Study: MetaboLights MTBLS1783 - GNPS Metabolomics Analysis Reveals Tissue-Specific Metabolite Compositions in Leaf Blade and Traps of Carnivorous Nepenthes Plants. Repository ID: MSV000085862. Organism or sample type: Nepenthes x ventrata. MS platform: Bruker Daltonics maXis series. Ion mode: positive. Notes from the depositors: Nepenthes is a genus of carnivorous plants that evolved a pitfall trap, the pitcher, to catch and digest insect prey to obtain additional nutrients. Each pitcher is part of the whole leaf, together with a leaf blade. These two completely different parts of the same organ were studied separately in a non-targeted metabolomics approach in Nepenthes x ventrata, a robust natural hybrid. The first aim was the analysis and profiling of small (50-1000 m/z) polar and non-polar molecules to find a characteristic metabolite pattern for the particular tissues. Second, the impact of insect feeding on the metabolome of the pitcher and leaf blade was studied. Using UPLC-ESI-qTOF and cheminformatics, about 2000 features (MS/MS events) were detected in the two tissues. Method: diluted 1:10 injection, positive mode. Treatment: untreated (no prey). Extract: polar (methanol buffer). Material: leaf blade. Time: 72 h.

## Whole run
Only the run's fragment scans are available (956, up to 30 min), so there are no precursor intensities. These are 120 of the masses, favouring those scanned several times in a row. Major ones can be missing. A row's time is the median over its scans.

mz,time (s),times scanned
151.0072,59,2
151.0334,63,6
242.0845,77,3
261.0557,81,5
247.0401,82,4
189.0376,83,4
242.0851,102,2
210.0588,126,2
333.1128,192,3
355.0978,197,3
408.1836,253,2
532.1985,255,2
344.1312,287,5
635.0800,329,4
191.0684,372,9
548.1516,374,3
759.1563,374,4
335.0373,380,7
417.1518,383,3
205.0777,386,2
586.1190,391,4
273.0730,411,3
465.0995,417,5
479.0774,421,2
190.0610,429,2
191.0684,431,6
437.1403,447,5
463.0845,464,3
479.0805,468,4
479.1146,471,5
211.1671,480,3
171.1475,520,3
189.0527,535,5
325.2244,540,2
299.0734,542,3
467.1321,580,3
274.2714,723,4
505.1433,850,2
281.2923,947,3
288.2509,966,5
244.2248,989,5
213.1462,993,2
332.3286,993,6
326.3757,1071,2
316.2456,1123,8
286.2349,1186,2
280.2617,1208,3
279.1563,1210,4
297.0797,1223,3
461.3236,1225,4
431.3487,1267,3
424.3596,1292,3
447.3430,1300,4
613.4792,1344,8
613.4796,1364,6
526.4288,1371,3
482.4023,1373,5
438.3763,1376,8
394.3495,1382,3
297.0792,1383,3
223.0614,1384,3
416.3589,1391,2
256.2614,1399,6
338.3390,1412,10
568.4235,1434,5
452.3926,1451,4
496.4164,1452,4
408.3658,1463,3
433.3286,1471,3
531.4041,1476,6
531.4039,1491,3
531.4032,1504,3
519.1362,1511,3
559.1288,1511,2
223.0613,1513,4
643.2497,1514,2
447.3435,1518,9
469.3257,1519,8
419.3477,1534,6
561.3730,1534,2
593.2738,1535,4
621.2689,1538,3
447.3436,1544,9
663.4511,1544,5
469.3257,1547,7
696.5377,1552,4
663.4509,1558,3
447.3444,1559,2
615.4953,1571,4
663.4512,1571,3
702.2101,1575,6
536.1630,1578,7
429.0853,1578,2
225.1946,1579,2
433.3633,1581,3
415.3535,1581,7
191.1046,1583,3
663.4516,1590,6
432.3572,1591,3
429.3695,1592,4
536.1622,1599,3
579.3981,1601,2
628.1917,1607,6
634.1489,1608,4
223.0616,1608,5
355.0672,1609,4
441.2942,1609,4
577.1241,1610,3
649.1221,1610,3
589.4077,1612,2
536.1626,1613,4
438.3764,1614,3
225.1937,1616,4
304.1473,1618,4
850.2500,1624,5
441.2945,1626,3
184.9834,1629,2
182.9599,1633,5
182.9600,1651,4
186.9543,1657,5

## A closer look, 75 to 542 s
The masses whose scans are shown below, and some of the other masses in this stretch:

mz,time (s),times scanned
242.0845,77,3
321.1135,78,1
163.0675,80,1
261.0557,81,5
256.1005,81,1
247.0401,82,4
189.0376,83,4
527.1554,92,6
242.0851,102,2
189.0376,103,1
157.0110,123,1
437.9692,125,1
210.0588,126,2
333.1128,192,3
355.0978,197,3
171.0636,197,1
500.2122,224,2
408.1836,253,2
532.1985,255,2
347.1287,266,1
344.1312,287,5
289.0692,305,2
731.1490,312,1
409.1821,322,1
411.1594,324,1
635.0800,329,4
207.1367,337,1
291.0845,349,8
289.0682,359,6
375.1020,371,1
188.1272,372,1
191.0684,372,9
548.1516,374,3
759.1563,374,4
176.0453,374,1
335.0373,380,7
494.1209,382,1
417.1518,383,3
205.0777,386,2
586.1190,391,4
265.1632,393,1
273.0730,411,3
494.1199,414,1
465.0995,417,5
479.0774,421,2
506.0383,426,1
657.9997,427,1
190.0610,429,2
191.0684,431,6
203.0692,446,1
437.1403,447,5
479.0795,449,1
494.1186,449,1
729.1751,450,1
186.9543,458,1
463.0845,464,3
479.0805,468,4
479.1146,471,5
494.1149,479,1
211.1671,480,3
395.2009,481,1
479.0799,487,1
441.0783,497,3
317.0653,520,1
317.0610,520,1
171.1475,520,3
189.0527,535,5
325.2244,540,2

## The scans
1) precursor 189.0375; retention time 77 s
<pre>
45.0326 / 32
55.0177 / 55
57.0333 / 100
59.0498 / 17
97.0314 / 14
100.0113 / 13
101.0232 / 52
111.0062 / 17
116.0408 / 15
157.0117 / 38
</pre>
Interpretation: Ion C7H9O6+, likely [M+H]+ of C7H8O6; structure open.
Peaks: m/z 157.0117 C6H5O5+ (loss of CH4O); m/z 111.0062 C5H3O3+ (loss of C2H6O3); m/z 101.0232 C4H5O3+ (loss of C3H4O3); m/z 59.0498 C3H7O+; m/z 57.0333 C3H5O+; m/z 55.0177 C3H3O+; m/z 45.0326 C2H5O+
Candidates for C7H8O6 [M+H]+, with the chance of each: 5-(1-hydroxy-2-methoxyethyl)oxolane-2,3,4-trione, COCC(O)C1OC(=O)C(=O)C1=O: 0.05; COC1=C(O)C(=O)OC1C(=O)CO (in silico): 0.04; COC(=O)C1OC(=O)C(O)=C1OC (in silico): 0.04; not listed: 0.87

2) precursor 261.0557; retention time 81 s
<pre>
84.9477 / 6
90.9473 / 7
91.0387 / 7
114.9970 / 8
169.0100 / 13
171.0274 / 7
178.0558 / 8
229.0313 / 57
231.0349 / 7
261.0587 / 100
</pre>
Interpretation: Best ion formula, uncertain: C8H14NaO8+. The call may need more than this one scan.
Peaks: m/z 261.0587 C8H14NaO8+ precursor; m/z 229.0313 C7H10NaO7+ (loss of CH4O); m/z 171.0274 C7H7O5+; m/z 169.0100 C5H6NaO5+ (loss of C3H8O3); m/z 91.0387 C3H7O3+
Candidates for C8H14O8 [M+Na]+, with the chance of each: COC1(C(=O)O)OC(CO)C(O)C(O)C1O: 0.13; mucic acid dimethyl ester, COC(=O)C(O)C(O)C(O)C(O)C(=O)OC: 0.03; not listed: 0.84

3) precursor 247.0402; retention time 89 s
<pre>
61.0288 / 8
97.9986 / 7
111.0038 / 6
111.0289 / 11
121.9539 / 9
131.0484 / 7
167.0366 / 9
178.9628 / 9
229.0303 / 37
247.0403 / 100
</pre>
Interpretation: Best ion formula, uncertain: C7H12NaO8+. A better scan would help confirm this.
Peaks: m/z 247.0403 C7H12NaO8+ precursor; m/z 229.0303 C7H10NaO7+ (loss of H2O); m/z 111.0289 C2H7O5+; m/z 111.0038 C3H4NaO3+; m/z 97.9986 C4H2O3+•; m/z 61.0288 C2H5O2+

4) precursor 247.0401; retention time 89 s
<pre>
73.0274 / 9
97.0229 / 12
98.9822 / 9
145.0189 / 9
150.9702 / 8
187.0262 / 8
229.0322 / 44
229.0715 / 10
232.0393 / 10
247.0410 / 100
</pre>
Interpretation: Best ion formula, uncertain: C7H12NaO8+. A better scan would help confirm this.

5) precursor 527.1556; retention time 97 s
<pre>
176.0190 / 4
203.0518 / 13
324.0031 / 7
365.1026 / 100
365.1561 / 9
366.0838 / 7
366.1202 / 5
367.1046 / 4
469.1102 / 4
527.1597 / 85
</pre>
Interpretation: Ion C18H32NaO16+, likely [M+Na]+ of C18H32O16; structure open.
Peaks: m/z 527.1597 C18H32NaO16+ precursor; m/z 367.1046 C10H23O14+; m/z 365.1026 C12H22NaO11+; m/z 203.0518 C6H12NaO6+
Candidates for C18H32O16 [M+Na]+, with the chance of each: Melezitose, OCC1OC(OC2C(O)C(CO)OC2(CO)OC2OC(CO)C(O)C(O)C2O)C(O)C(O)C1O: 0.30; not listed: 0.70

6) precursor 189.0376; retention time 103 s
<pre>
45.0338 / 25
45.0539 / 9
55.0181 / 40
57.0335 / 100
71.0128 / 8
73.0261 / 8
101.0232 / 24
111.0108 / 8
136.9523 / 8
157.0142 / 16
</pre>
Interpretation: Ion C7H9O6+, likely [M+H]+ of C7H8O6; structure open. A better scan would help confirm this.
Peaks: m/z 101.0232 C4H5O3+ (loss of C3H4O3); m/z 71.0128 C3H3O2+; m/z 57.0335 C3H5O+; m/z 55.0181 C3H3O+; m/z 45.0338 C2H5O+
Candidates for C7H8O6 [M+H]+, with the chance of each: COC(=O)C(O)C1OC(=O)C=C1O: 0.07; COC(=O)C1OC(=O)C(O)=C1OC (in silico): 0.05; methyl 5-hydroxy-3,4-dioxooxane-2-carboxylate, COC(=O)C1OCC(O)C(=O)C1=O: 0.04; not listed: 0.84

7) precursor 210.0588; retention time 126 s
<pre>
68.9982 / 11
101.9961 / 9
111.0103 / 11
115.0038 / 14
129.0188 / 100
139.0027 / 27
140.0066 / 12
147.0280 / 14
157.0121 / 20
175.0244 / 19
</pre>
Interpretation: Likely Citric acid, O=C(O)CC(O)(CC(=O)O)C(=O)O (C6H8O7, [M+NH4]+).
Peaks: m/z 175.0244 C6H7O6+ (loss of H2O + NH3); m/z 157.0121 C6H5O5+ (loss of 2 H2O + NH3); m/z 147.0280 C5H7O5+ (loss of CH5NO2); m/z 129.0188 C5H5O4+
Candidates for C6H8O7 [M+NH4]+, with the chance of each: Citric acid, O=C(O)CC(O)(CC(=O)O)C(=O)O: 0.80; not listed: 0.20

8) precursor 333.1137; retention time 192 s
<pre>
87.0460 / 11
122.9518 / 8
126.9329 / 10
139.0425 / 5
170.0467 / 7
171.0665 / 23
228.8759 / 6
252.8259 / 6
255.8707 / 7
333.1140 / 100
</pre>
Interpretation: Best ion formula, uncertain: C12H22NaO9+. This ion alone may not settle the call.

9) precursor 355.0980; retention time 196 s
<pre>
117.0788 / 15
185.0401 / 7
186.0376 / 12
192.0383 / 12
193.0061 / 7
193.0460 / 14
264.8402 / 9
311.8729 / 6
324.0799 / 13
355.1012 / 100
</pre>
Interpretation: Best ion formula, uncertain: C14H20NaO9+.
Peaks: m/z 355.1012 C14H20NaO9+ precursor; m/z 324.0799 C13H17NaO8+•; m/z 193.0460 C8H10NaO4+; m/z 192.0383 C8H9NaO4+•
Candidates for C14H20O9 [M+Na]+, with the chance of each: COc1ccc(O)c(OC2OC(CO)C(O)C(O)C2O)c1OC: 0.23; Leonuriside A, COc1cc(O)cc(OC)c1OC1OC(CO)C(O)C(O)C1O: 0.12; Koaburaside, COc1cc(OC2OC(CO)C(O)C(O)C2O)cc(OC)c1O: 0.07; COc1c(OC2OC(CO)C(O)C(O)C2O)ccc(CO)c1O: 0.04; not listed: 0.54

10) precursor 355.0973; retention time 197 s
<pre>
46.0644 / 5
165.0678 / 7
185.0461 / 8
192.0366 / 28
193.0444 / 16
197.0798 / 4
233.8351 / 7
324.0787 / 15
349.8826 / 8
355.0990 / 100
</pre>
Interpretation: The ion is C14H20NaO9+. A better scan would help confirm this.

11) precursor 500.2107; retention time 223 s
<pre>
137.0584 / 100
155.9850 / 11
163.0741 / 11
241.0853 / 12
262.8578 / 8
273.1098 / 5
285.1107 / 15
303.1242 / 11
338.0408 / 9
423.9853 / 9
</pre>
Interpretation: Ion C23H34NO11+, likely [M+NH4]+ of C23H30O11; structure open.
Peaks: m/z 273.1098 C16H17O4+; m/z 241.0853 C15H13O3+; m/z 163.0741 C10H11O2+; m/z 137.0584 C8H9O2+
Candidates for C23H30O11 [M+NH4]+, with the chance of each: Hovetrichoside A, COc1cc(C(CO)C(OC2OC(CO)C(O)C(O)C2O)c2ccc(O)c(OC)c2)ccc1O: 0.12; COc1cc(C(CO)C(O)c2ccc(OC3OC(CO)C(O)C(O)C3O)c(OC)c2)ccc1O: 0.11; not listed: 0.77

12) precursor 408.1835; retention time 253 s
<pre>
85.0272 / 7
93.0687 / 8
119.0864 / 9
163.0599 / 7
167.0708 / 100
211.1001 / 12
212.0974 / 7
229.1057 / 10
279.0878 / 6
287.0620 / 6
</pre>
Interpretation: Ion C17H30NO10+, likely [M+NH4]+ of C17H26O10; structure open.
Peaks: m/z 279.0878 C14H15O6+; m/z 229.1057 C11H17O5+; m/z 211.1001 C14H13NO+•; m/z 167.0708 C9H11O3+; m/z 163.0599 C6H11O5+; m/z 119.0864 C9H11+; m/z 93.0687 C7H9+; m/z 85.0272 C4H5O2+
Candidates for C17H26O10 [M+NH4]+, with the chance of each: COc1cc(CC(O)CO)cc(OC)c1OC1OC(CO)C(O)C(O)C1O: 0.52; Todatriol glucoside, COc1cc(CC(O)COC2OC(CO)C(O)C(O)C2O)cc(O)c1OC: 0.10; COc1cc(CC(O)COC2OC(CO)C(O)C(O)C2O)cc(OC)c1O: 0.06; not listed: 0.32

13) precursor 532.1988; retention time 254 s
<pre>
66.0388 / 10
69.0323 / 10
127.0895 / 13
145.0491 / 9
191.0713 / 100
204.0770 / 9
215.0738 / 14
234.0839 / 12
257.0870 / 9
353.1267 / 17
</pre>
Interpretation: Ion C23H34NO13+, likely [M+NH4]+ of C23H30O13; structure open. A better scan would help confirm this.
Peaks: m/z 353.1267 C20H19NO5+•; m/z 257.0870 C8H17O9+; m/z 215.0738 C16H9N+•; m/z 191.0713 C11H11O3+; m/z 145.0491 C6H9O4+; m/z 69.0323 C4H5O+

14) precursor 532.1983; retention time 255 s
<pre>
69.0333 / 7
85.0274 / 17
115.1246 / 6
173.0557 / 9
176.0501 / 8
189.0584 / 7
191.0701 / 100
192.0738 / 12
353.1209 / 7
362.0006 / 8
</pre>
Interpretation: Ion C23H34NO13+, likely [M+NH4]+ of C23H30O13; structure open. Class: Organooxygen compounds.
Peaks: m/z 362.0006 C11H8NO13+; m/z 353.1209 C17H21O8+; m/z 191.0701 C11H11O3+; m/z 85.0274 C4H5O2+; m/z 69.0333 C4H5O+

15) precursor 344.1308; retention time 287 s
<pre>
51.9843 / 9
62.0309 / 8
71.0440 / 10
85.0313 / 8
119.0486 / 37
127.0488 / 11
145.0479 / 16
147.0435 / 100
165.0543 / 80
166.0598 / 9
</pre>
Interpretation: Ion C15H22NO8+, likely [M+NH4]+ of C15H18O8; structure open. A better scan would help confirm this.
Peaks: m/z 165.0543 C9H9O3+; m/z 147.0435 C9H7O2+; m/z 119.0486 C8H7O+
Candidates for C15H18O8 [M+NH4]+, with the chance of each: Coumaroyl Hexoside, O=C(C=Cc1ccc(O)cc1)OC1OC(CO)C(O)C(O)C1O: 0.04; O=C(O)C=Cc1ccccc1OC1OC(CO)C(O)C(O)C1O: 0.04; O=C(C=Cc1ccccc1O)OC1OC(CO)C(O)C(O)C1O: 0.03; not listed: 0.89

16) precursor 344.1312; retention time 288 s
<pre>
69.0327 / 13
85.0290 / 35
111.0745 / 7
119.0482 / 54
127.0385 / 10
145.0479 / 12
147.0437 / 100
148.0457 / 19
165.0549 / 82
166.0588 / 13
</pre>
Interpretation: Ion C15H22NO8+, likely [M+NH4]+ of C15H18O8; structure open.
Peaks: m/z 165.0549 C9H9O3+; m/z 147.0437 C9H7O2+; m/z 127.0385 C6H7O3+; m/z 119.0482 C8H7O+; m/z 85.0290 C4H5O2+; m/z 69.0327 C4H5O+

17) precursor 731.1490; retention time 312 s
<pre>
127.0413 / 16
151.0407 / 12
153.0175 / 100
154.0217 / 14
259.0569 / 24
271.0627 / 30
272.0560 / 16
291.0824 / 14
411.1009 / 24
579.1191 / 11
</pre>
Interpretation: Best ion formula, uncertain: C37H29O16+. What was isolated is the M+2 isotope of that ion.

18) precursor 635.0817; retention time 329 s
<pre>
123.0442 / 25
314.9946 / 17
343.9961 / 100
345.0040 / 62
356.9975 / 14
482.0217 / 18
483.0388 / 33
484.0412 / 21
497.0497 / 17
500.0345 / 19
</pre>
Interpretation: Tentative formulas, best first: C22H23N2O20+ 0.09.

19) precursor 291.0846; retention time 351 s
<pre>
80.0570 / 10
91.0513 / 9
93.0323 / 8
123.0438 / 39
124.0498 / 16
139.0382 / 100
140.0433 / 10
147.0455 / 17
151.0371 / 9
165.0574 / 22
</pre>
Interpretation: [M+H]+ of C15H14O6; a weak lead is epicatechin, Oc1cc(O)c2c(c1)OC(c1ccc(O)c(O)c1)C(O)C2 or something close to it. A better scan would help confirm this.
Peaks: m/z 139.0382 C7H7O3+; m/z 123.0438 C7H7O2+; m/z 93.0323 C6H5O+
Candidates for C15H14O6 [M+H]+, with the chance of each: epicatechin, Oc1cc(O)c2c(c1)OC(c1ccc(O)c(O)c1)C(O)C2: 0.24; not listed: 0.76

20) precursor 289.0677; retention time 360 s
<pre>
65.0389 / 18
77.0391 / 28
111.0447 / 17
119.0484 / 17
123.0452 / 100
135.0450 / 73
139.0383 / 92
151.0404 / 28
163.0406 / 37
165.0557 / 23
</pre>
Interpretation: The ion is C15H13O6+. A better scan would help confirm this.

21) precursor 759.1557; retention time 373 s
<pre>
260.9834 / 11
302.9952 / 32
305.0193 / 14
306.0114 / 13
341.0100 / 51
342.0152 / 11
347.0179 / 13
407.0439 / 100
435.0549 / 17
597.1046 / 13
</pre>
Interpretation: Losses from the precursor: C6H10O5 to 597.1046, C12H20O10 to 435.0549.

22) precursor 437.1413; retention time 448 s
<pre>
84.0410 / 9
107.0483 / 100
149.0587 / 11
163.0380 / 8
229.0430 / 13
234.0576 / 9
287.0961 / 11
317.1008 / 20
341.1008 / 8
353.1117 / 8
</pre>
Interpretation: Ion C21H25O10+, likely [M+H]+ of C21H24O10; structure open.
Peaks: m/z 341.1008 C19H17O6+; m/z 317.1008 C17H17O6+; m/z 287.0961 C9H19O10+; m/z 163.0380 C9H7O3+; m/z 149.0587 C9H9O2+; m/z 107.0483 C7H7O+
Candidates for C21H24O10 [M+H]+, with the chance of each: Nothofagin, O=C(CCc1ccc(O)cc1)c1c(O)cc(O)c(C2OC(CO)C(O)C(O)C2O)c1O: 0.07; Phloridzin, O=C(CCc1ccc(O)cc1)c1c(O)cc(O)cc1OC1OC(CO)C(O)C(O)C1O: 0.06; not listed: 0.87

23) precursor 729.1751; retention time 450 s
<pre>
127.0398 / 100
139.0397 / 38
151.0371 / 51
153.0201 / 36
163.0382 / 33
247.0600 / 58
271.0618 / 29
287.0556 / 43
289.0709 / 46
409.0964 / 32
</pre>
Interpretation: Ion C38H33O15+, likely [M+H]+ of C38H32O15; structure open. A better scan would help confirm this.
Peaks: m/z 409.0964 C15H21O13+; m/z 289.0709 C15H13O6+; m/z 287.0556 C15H11O6+; m/z 247.0600 C13H11O5+; m/z 163.0382 C9H7O3+; m/z 139.0397 C7H7O3+; m/z 127.0398 C6H7O3+

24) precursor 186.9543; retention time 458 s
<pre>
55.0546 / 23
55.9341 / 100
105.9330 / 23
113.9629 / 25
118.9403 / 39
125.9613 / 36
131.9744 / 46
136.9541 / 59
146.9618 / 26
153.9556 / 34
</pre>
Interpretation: Not annotated.

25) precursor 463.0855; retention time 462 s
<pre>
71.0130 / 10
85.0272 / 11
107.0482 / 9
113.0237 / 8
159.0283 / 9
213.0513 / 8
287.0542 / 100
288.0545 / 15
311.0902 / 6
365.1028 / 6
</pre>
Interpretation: Ion C21H19O12+, likely [M+H]+ of C21H18O12; structure open.
Peaks: m/z 311.0902 C18H15O5+; m/z 287.0542 C15H11O6+; m/z 159.0283 C6H7O5+; m/z 113.0237 C5H5O3+; m/z 107.0482 C7H7O+; m/z 85.0272 C4H5O2+; m/z 71.0130 C3H3O2+
Candidates for C21H18O12 [M+H]+, with the chance of each: Scutellarein-7-glucuronide, O=C(O)C1OC(Oc2cc3oc(-c4ccc(O)cc4)cc(=O)c3c(O)c2O)C(O)C(O)C1O: 0.05; O=C(O)C1OC(Oc2c(-c3ccc(O)c(O)c3)oc3cccc(O)c3c2=O)C(O)C(O)C1O: 0.04; Kaempferol 3-glucuronide, O=C(O)C1OC(Oc2c(-c3ccc(O)cc3)oc3cc(O)cc(O)c3c2=O)C(O)C(O)C1O: 0.04; not listed: 0.87

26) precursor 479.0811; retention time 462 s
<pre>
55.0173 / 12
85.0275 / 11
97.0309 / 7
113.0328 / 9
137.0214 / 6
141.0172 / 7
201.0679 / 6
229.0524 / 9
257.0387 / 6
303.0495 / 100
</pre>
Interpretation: [M+H]+ of C21H18O13; a weak lead is O=C(O)C1OC(Oc2cc(O)c3c(=O)cc(-c4ccc(O)c(O)c4)oc3c2O)C(O)C(O)C1O or something close to it.
Peaks: m/z 303.0495 C15H11O7+; m/z 201.0679 C16H9+; m/z 141.0172 C6H5O4+; m/z 85.0275 C4H5O2+; m/z 55.0173 C3H3O+

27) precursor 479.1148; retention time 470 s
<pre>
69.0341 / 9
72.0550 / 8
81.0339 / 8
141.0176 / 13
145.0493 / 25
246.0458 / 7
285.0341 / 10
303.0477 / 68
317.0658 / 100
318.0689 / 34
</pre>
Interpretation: The ion is C22H23O12+.
Peaks: m/z 317.0658 C16H13O7+; m/z 303.0477 C15H11O7+; m/z 145.0493 C6H9O4+; m/z 141.0176 C6H5O4+; m/z 81.0339 C5H5O+; m/z 69.0341 C4H5O+

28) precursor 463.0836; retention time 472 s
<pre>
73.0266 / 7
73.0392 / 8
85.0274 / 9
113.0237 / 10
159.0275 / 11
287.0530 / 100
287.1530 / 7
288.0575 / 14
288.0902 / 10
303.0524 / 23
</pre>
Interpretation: Ion C21H19O12+, likely [M+H]+ of C21H18O12; structure open. A better scan would help confirm this.
Peaks: m/z 287.0530 C15H11O6+; m/z 159.0275 C6H7O5+; m/z 113.0237 C5H5O3+; m/z 85.0274 C4H5O2+
Candidates for C21H18O12 [M+H]+, with the chance of each: Scutellarein-7-glucuronide, O=C(O)C1OC(Oc2cc3oc(-c4ccc(O)cc4)cc(=O)c3c(O)c2O)C(O)C(O)C1O: 0.09; Kaempferol 3-glucuronide, O=C(O)C1OC(Oc2c(-c3ccc(O)cc3)oc3cc(O)cc(O)c3c2=O)C(O)C(O)C1O: 0.04; not listed: 0.87

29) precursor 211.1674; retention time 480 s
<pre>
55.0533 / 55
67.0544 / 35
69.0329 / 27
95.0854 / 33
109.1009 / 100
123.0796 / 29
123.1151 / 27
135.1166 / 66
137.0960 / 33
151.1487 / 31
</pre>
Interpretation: Ion C13H23O2+, likely [M+H]+ of C13H22O2; structure open.
Peaks: m/z 151.1487 C11H19+ (loss of C2H4O2); m/z 137.0960 C9H13O+ (loss of C4H10O); m/z 135.1166 C10H15+ (loss of C3H8O2); m/z 123.0796 C8H11O+ (loss of C5H12O); m/z 109.1009 C8H13+; m/z 95.0854 C7H11+; m/z 69.0329 C4H5O+; m/z 67.0544 C5H7+; m/z 55.0533 C4H7+

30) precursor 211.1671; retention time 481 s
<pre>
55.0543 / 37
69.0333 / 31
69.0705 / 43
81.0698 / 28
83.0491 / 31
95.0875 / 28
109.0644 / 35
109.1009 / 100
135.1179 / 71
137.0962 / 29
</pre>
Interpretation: Best ion formula, uncertain: C13H23O2+.
Peaks: m/z 137.0962 C9H13O+ (loss of C4H10O); m/z 109.1009 C8H13+; m/z 109.0644 C7H9O+; m/z 83.0491 C5H7O+; m/z 81.0698 C6H9+; m/z 69.0705 C5H9+; m/z 69.0333 C4H5O+; m/z 55.0543 C4H7+

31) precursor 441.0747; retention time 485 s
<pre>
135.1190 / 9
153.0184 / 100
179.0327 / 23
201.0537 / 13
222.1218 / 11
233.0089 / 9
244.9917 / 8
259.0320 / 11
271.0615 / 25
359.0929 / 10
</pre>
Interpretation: Tentative formulas, best first: C13H23N4O7P2S+ 0.11.

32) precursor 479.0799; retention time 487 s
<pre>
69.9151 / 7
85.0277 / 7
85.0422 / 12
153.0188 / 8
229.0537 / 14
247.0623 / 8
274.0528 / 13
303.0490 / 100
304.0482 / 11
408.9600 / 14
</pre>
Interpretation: [M+H]+ of C21H18O13; a weak lead is O=C(O)C1OC(Oc2cc(O)c3c(=O)cc(-c4ccc(O)c(O)c4)oc3c2O)C(O)C(O)C1O or something close to it. Class: Flavonoids.
Peaks: m/z 303.0490 C15H11O7+; m/z 153.0188 C7H5O4+; m/z 85.0277 C4H5O2+

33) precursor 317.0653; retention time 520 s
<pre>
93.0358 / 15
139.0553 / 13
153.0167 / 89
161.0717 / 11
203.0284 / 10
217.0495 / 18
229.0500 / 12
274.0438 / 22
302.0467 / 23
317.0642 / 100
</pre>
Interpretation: The ion is C16H13O7+.
Peaks: m/z 317.0642 C16H13O7+ precursor; m/z 229.0500 C13H9O4+ (loss of C3H4O3); m/z 217.0495 C12H9O4+; m/z 153.0167 C7H5O4+

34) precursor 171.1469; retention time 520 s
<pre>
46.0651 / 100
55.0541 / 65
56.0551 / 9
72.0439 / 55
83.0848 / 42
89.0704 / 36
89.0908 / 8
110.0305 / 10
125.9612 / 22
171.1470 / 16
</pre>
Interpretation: Ion C9H19N2O+, likely [M+H]+ of C9H18N2O; structure open.
Peaks: m/z 171.1470 C9H19N2O+ precursor; m/z 89.0704 C3H9N2O+ (loss of C6H10); m/z 83.0848 C6H11+ (loss of C3H8N2O); m/z 72.0439 C3H6NO+ (loss of C6H13N); m/z 55.0541 C4H7+; m/z 46.0651 C2H8N+
Candidates for C9H18N2O [M+H]+, with the chance of each: 3-Cyclohexyl-1,1-dimethylurea, CN(C)C(=O)NC1CCCCC1: 0.37; not listed: 0.63

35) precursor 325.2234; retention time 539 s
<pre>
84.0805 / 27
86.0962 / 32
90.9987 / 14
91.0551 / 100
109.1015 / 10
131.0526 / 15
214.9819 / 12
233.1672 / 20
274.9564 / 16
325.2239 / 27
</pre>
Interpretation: Best ion formula, uncertain: C21H29N2O+. A better scan would help confirm this.
Peaks: m/z 325.2239 C21H29N2O+ precursor; m/z 109.1015 C8H13+; m/z 91.0551 C7H7+; m/z 86.0962 C5H12N+; m/z 84.0805 C5H10N+

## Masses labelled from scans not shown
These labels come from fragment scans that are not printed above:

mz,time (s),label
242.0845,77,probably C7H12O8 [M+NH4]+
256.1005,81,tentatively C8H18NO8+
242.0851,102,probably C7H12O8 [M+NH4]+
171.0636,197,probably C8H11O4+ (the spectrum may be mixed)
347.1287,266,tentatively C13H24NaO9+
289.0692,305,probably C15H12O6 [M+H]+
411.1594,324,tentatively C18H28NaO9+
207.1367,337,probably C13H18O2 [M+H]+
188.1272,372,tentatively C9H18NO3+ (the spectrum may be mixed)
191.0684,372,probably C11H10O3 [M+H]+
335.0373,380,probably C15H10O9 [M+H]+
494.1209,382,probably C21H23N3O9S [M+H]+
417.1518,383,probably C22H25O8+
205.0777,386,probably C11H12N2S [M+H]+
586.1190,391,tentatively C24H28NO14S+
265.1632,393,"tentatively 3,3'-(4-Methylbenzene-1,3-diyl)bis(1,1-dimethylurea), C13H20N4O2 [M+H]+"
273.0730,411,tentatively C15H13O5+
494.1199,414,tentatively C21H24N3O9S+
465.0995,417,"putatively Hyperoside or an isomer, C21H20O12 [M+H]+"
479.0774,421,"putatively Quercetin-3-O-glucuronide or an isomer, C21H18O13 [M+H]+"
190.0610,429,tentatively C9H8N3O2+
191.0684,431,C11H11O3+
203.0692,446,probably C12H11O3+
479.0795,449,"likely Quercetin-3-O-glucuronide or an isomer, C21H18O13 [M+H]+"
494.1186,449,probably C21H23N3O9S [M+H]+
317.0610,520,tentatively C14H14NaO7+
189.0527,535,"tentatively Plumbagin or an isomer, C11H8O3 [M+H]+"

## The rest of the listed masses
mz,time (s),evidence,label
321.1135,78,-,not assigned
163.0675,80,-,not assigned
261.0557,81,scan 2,tentatively C8H14NaO8+
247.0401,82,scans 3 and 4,tentatively C7H12NaO8+
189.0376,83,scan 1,probably C7H8O6 [M+H]+
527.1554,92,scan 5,probably C18H32O16 [M+Na]+
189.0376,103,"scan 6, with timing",probably [M+H-2H2O]+ of the molecule that gives 242.0851 (C7H12O8)
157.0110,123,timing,probably [M+H-2H2O]+ of the molecule that gives 210.0588 (likely Citric acid)
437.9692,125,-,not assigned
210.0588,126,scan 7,"likely Citric acid, C6H8O7 [M+NH4]+"
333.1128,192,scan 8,tentatively C12H22NaO9+
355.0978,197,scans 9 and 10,tentatively C14H20NaO9+
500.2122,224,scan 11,probably C23H30O11 [M+NH4]+
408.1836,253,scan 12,probably C17H26O10 [M+NH4]+
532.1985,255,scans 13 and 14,probably C23H30O13 [M+NH4]+
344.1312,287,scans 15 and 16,probably C15H18O8 [M+NH4]+
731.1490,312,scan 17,perhaps an isotope peak of C37H29O16+
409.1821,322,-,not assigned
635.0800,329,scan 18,not assigned
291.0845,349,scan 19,"tentatively epicatechin or an isomer, C15H14O6 [M+H]+"
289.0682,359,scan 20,probably C15H13O6+
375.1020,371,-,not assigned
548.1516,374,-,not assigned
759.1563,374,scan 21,not assigned
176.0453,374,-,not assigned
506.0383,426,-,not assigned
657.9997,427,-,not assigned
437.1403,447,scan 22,probably C21H24O10 [M+H]+
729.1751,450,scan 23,probably C38H32O15 [M+H]+
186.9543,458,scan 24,not assigned
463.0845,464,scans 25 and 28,probably C21H18O12 [M+H]+
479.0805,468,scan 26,"tentatively O=C(O)C1OC(Oc2cc(O)c3c(=O)cc(-c4ccc(O)c(O)c4)oc3c2O)C(O)C(O)C1O or an isomer, C21H18O13 [M+H]+"
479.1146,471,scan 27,C22H23O12+
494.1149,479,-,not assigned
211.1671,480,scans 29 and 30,probably C13H22O2 [M+H]+
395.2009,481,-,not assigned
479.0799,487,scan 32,"tentatively O=C(O)C1OC(Oc2cc(O)c3c(=O)cc(-c4ccc(O)c(O)c4)oc3c2O)C(O)C(O)C1O or an isomer, C21H18O13 [M+H]+"
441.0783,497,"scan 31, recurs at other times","not assigned (perhaps background, or a peak's tail)"
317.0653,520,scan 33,C16H13O7+
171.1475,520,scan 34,probably C9H18N2O [M+H]+
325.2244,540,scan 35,tentatively C21H29N2O+

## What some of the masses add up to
- At 102 s, 2 masses probably come from one molecule, C7H12O8: 242.0851 [M+NH4]+ and 189.0376 [M+H-2H2O]+.
- At 126 s, 2 masses probably come from one molecule, likely Citric acid (C6H8O7): 210.0588 [M+NH4]+ and 157.0110 [M+H-2H2O]+.